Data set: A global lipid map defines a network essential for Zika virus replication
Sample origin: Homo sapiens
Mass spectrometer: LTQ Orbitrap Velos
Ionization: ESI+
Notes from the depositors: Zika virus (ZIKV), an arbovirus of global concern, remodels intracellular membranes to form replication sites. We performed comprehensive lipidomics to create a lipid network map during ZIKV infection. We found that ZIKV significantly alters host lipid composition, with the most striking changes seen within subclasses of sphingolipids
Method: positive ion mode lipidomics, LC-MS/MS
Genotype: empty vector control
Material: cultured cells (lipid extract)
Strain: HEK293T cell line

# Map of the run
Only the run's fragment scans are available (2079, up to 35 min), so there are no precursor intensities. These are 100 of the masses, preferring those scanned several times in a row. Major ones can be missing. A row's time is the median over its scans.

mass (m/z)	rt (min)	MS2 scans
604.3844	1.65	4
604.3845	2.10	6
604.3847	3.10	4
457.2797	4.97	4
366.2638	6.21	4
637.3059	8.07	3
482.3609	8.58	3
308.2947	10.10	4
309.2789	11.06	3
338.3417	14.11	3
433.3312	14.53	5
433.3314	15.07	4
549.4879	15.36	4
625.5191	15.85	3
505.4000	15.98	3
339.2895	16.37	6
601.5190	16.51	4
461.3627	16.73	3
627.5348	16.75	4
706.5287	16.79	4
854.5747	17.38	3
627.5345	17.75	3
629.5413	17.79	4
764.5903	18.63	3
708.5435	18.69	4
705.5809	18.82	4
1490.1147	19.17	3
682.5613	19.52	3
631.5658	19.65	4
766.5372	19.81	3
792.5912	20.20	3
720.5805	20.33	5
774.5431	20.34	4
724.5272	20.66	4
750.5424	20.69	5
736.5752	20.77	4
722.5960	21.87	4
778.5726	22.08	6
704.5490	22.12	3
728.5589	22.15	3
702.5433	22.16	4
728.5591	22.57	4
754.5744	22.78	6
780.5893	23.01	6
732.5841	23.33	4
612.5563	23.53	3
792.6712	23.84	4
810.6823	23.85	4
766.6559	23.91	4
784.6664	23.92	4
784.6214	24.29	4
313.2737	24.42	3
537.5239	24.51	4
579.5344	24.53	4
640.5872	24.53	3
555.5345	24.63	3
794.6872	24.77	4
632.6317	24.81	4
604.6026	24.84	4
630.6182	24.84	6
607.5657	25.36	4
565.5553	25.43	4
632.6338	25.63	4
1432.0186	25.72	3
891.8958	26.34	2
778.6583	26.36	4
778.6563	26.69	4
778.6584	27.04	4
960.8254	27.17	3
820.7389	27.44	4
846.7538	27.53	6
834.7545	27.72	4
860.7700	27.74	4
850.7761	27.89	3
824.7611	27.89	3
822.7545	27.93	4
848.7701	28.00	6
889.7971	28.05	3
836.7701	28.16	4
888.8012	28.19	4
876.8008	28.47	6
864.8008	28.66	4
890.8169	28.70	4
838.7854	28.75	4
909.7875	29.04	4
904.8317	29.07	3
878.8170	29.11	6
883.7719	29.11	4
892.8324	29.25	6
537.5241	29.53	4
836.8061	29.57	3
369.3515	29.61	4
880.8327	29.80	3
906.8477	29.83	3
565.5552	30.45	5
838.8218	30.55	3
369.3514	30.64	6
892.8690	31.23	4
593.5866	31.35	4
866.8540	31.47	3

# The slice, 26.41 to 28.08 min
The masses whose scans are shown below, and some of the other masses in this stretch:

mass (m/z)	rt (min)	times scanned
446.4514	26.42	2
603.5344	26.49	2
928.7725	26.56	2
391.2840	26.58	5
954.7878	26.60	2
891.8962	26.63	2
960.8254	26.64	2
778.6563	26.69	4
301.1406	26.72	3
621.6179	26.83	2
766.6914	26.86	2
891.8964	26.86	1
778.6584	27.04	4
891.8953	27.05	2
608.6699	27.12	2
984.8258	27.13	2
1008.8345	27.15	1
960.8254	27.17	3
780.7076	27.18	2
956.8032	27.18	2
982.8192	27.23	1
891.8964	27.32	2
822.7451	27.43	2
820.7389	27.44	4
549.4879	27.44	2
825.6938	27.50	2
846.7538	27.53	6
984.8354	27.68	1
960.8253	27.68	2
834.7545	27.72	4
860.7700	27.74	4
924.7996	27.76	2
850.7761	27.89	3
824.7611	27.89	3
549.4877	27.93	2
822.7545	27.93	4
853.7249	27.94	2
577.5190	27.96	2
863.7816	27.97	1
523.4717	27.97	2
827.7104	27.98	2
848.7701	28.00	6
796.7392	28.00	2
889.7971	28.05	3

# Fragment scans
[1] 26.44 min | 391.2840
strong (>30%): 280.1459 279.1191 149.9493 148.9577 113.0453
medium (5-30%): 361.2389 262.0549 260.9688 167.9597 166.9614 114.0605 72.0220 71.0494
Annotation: Ion formula probably C24H39O4+. Some main peaks are unassigned, so the spectrum may be mixed.

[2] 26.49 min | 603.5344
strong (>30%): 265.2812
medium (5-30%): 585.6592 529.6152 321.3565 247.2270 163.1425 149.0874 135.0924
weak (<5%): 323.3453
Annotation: Ion formula C39H71O4+; adduct and structure open. A better scan would help confirm this. Some main peaks are unassigned, so the spectrum may be mixed.

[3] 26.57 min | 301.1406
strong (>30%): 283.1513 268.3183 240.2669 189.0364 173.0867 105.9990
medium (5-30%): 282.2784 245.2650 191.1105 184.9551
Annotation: Ion formula probably C16H22NaO4+. A better scan would help confirm this.

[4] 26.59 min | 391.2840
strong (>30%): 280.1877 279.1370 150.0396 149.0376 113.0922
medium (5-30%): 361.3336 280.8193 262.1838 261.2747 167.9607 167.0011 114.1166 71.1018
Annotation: Ion formula probably C24H39O4+. A better scan would help confirm this. Some main peaks are unassigned, so the spectrum may be mixed.

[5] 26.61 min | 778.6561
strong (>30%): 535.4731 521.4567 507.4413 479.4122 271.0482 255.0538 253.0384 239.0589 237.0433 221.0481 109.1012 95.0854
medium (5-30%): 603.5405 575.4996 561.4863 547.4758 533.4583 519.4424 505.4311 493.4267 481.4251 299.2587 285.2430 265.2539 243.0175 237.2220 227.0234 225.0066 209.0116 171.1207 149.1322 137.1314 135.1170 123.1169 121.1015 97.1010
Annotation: By mass alone: 149.1322 C11H17+, 135.1170 C10H15+, 123.1169 C9H15+, 121.1015 C9H13+, 109.1012 C8H13+, 97.1010 C7H13+, 95.0854 C7H11+.

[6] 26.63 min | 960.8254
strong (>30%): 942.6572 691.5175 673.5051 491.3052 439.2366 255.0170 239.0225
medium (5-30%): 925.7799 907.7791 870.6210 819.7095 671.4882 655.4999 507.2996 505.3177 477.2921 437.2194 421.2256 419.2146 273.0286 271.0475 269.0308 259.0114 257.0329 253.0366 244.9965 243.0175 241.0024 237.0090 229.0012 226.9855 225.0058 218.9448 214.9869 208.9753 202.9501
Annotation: Unassigned.

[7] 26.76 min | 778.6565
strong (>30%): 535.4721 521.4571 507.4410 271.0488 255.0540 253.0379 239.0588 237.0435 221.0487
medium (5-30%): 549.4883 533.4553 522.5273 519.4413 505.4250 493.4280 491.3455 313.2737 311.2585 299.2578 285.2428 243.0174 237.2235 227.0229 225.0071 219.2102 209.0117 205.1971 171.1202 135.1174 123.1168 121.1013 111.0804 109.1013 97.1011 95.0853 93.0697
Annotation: By mass alone: 135.1174 C10H15+, 123.1168 C9H15+, 121.1013 C9H13+, 111.0804 C7H11O+, 109.1013 C8H13+, 97.1011 C7H13+, 95.0853 C7H11+, 93.0697 C7H9+.

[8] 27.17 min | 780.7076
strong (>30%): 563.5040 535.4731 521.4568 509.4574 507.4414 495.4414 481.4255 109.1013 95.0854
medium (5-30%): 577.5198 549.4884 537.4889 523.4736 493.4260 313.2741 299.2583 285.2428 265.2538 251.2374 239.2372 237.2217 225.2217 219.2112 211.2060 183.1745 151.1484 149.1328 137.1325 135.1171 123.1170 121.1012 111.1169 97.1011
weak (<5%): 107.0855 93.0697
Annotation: triacylglycerol; TG 45:1; C48H90O6; [M+NH4]+.
Annotated peaks:
  577.5198 C37H69O4+
  563.5040 C36H67O4+
  549.4884 C35H65O4+
  537.4889 C34H65O4+
  535.4731 C34H63O4+
  523.4736 C33H63O4+
  521.4568 C33H61O4+
  509.4574 C32H61O4+
  507.4414 C32H59O4+
  495.4414 C31H59O4+
  493.4260 C31H57O4+
  481.4255 C30H57O4+
  313.2741 C19H37O3+
  299.2583 C18H35O3+
  285.2428 C17H33O3+
  265.2538 C18H33O+
  251.2374 C17H31O+
  239.2372 C16H31O+
  237.2217 C16H29O+
  225.2217 C15H29O+
  219.2112 C16H27+
  211.2060 C14H27O+
  183.1745 C12H23O+
  151.1484 C11H19+
  149.1328 C11H17+
  137.1325 C10H17+
  135.1171 C10H15+
  123.1170 C9H15+
  121.1012 C9H13+
  111.1169 C8H15+
  109.1013 C8H13+
  107.0855 C8H11+
  97.1011 C7H13+
  95.0854 C7H11+
  93.0697 C7H9+

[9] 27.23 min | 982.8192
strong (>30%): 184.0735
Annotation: [M+H]+ of PC 50:2, C58H112NO8P.
Annotated peaks:
  184.0735 C5H15NO4P+

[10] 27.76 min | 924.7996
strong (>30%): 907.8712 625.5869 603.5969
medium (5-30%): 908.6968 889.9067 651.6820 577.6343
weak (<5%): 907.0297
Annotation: Ion formula probably C59H106NO6+.

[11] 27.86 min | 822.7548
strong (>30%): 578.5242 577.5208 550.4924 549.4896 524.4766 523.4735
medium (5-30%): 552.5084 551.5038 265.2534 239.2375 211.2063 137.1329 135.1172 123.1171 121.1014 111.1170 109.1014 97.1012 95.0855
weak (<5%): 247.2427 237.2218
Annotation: Lipid: TG 48:1 (C51H96O6, [M+NH4]+).
Annotated peaks:
  577.5208 C37H69O4+
  551.5038 C35H67O4+
  549.4896 C35H65O4+
  523.4735 C33H63O4+
  265.2534 C18H33O+
  247.2427 C18H31+
  239.2375 C16H31O+
  237.2218 C16H29O+
  211.2063 C14H27O+
  137.1329 C10H17+
  135.1172 C10H15+
  123.1171 C9H15+
  121.1014 C9H13+
  111.1170 C8H15+
  109.1014 C8H13+
  97.1012 C7H13+
  95.0855 C7H11+

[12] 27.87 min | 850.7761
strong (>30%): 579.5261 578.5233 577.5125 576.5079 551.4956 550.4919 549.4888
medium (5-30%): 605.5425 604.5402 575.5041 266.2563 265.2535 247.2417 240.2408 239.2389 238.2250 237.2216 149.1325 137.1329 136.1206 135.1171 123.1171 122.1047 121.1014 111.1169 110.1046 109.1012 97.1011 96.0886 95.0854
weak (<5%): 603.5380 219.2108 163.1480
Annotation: Ion formula C53H102NO6+; adduct and structure open. The selected precursor is its M+2 isotope peak.

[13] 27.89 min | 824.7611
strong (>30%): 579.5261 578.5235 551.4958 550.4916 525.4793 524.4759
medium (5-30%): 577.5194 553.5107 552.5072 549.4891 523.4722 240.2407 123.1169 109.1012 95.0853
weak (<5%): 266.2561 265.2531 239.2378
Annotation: Ion formula probably C51H100NO6+. The selected precursor is its M+2 isotope peak.

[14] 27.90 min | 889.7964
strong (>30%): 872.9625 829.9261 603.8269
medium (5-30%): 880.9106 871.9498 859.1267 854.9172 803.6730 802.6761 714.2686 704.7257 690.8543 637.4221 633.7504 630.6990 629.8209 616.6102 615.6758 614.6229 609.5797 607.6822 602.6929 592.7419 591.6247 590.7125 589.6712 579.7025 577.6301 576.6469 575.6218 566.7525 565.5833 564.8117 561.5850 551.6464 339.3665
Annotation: Ion formula probably C55H105N2O6+. This ion alone may not settle the call.

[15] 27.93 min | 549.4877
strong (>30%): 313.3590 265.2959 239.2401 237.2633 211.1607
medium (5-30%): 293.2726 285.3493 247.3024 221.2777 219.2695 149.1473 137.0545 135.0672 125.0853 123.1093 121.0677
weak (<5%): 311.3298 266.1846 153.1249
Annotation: Ion formula C35H65O4+; adduct and structure open. A better scan would help confirm this. Some main peaks are unassigned, so the spectrum may be mixed.

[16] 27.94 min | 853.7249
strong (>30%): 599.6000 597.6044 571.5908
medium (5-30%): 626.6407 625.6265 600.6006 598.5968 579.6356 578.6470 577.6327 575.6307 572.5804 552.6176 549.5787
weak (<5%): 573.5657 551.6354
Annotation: Ion formula C53H98NaO6+; adduct and structure open. A better scan would help confirm this.

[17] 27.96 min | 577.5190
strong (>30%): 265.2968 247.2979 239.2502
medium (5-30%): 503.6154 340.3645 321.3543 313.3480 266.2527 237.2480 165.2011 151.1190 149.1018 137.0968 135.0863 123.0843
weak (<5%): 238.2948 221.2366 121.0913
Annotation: Ion formula probably C37H69O4+. A better scan would help confirm this. Some main peaks are unassigned, so the spectrum may be mixed.

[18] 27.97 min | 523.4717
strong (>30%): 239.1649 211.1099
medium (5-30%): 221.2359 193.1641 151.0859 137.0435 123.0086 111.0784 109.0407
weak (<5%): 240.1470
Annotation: Ion formula C33H63O4+; adduct and structure open. A better scan would help confirm this.

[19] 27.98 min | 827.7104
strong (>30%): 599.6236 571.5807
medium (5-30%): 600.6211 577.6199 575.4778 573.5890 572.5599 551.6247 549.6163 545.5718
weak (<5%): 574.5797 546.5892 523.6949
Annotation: Elutes with scan 11, and together they fit one molecule, C51H96O6, as [M+NH4]+ there and [M+Na]+ here. The ion is then C51H96NaO6+.

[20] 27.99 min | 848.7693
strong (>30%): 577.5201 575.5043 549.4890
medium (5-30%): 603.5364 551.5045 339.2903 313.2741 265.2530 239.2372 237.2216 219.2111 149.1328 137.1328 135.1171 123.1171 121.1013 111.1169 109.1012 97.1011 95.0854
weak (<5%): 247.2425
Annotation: Lipid: TG 50:2 (C53H98O6, [M+NH4]+).
Annotated peaks:
  603.5364 C39H71O4+
  577.5201 C37H69O4+
  575.5043 C37H67O4+
  551.5045 C35H67O4+
  549.4890 C35H65O4+
  339.2903 C21H39O3+
  313.2741 C19H37O3+
  265.2530 C18H33O+
  247.2425 C18H31+
  239.2372 C16H31O+
  237.2216 C16H29O+
  219.2111 C16H27+
  149.1328 C11H17+
  137.1328 C10H17+
  135.1171 C10H15+
  123.1171 C9H15+
  121.1013 C9H13+
  111.1169 C8H15+
  109.1012 C8H13+
  97.1011 C7H13+
  95.0854 C7H11+

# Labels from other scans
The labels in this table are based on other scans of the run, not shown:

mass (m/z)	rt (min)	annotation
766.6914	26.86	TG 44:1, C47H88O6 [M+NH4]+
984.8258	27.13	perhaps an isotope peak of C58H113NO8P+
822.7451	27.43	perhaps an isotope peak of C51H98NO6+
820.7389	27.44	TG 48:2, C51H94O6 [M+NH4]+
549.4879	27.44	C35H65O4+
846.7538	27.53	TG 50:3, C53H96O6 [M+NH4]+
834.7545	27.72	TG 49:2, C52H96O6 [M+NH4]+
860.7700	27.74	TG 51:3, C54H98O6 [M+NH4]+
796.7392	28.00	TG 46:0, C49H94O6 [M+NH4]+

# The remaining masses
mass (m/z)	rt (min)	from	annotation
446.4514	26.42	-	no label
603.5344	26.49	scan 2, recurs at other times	probably C39H71O4+ (the spectrum may be mixed) (perhaps background, or a peak's tail)
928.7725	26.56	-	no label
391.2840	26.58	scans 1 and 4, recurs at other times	tentatively C24H39O4+ (the spectrum may be mixed) (perhaps background, or a peak's tail)
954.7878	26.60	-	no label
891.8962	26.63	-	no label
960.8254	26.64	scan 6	no label
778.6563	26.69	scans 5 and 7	no label
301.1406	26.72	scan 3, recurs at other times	tentatively C16H22NaO4+ (perhaps background, or a peak's tail)
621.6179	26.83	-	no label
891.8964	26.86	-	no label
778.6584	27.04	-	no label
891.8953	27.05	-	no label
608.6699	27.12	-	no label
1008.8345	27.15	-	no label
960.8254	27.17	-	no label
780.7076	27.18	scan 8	TG 45:1, C48H90O6 [M+NH4]+
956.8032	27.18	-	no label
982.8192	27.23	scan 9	PC 50:2, C58H112NO8P [M+H]+
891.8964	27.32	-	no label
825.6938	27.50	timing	probably [M+Na]+ of the molecule that gives 820.7389 (TG 48:2)
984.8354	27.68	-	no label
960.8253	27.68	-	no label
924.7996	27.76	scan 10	tentatively C59H106NO6+
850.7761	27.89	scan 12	perhaps an isotope peak of C53H102NO6+
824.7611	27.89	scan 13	perhaps an isotope peak of C51H100NO6+
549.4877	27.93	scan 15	probably C35H65O4+ (the spectrum may be mixed)
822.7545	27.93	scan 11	TG 48:1, C51H96O6 [M+NH4]+
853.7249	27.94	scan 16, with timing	probably [M+Na]+ of the molecule that gives 848.7701 (TG 50:2)
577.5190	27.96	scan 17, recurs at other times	tentatively C37H69O4+ (the spectrum may be mixed) (perhaps background, or a peak's tail)
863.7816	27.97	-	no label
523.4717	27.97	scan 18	probably C33H63O4+
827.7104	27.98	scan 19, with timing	probably [M+Na]+ of the molecule that gives 822.7545 (TG 48:1)
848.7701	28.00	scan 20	TG 50:2, C53H98O6 [M+NH4]+
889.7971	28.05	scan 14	tentatively C55H105N2O6+

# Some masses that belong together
- At 27.44 min, 2 masses probably come from one molecule, TG 48:2 (C51H94O6): 820.7389 [M+NH4]+ and 825.6938 [M+Na]+.
- At 27.93 min, 2 masses probably come from one molecule, TG 48:1 (C51H96O6): 822.7545 [M+NH4]+ and 827.7104 [M+Na]+.
- At 28.00 min, 2 masses probably come from one molecule, TG 50:2 (C53H98O6): 848.7701 [M+NH4]+ and 853.7249 [M+Na]+.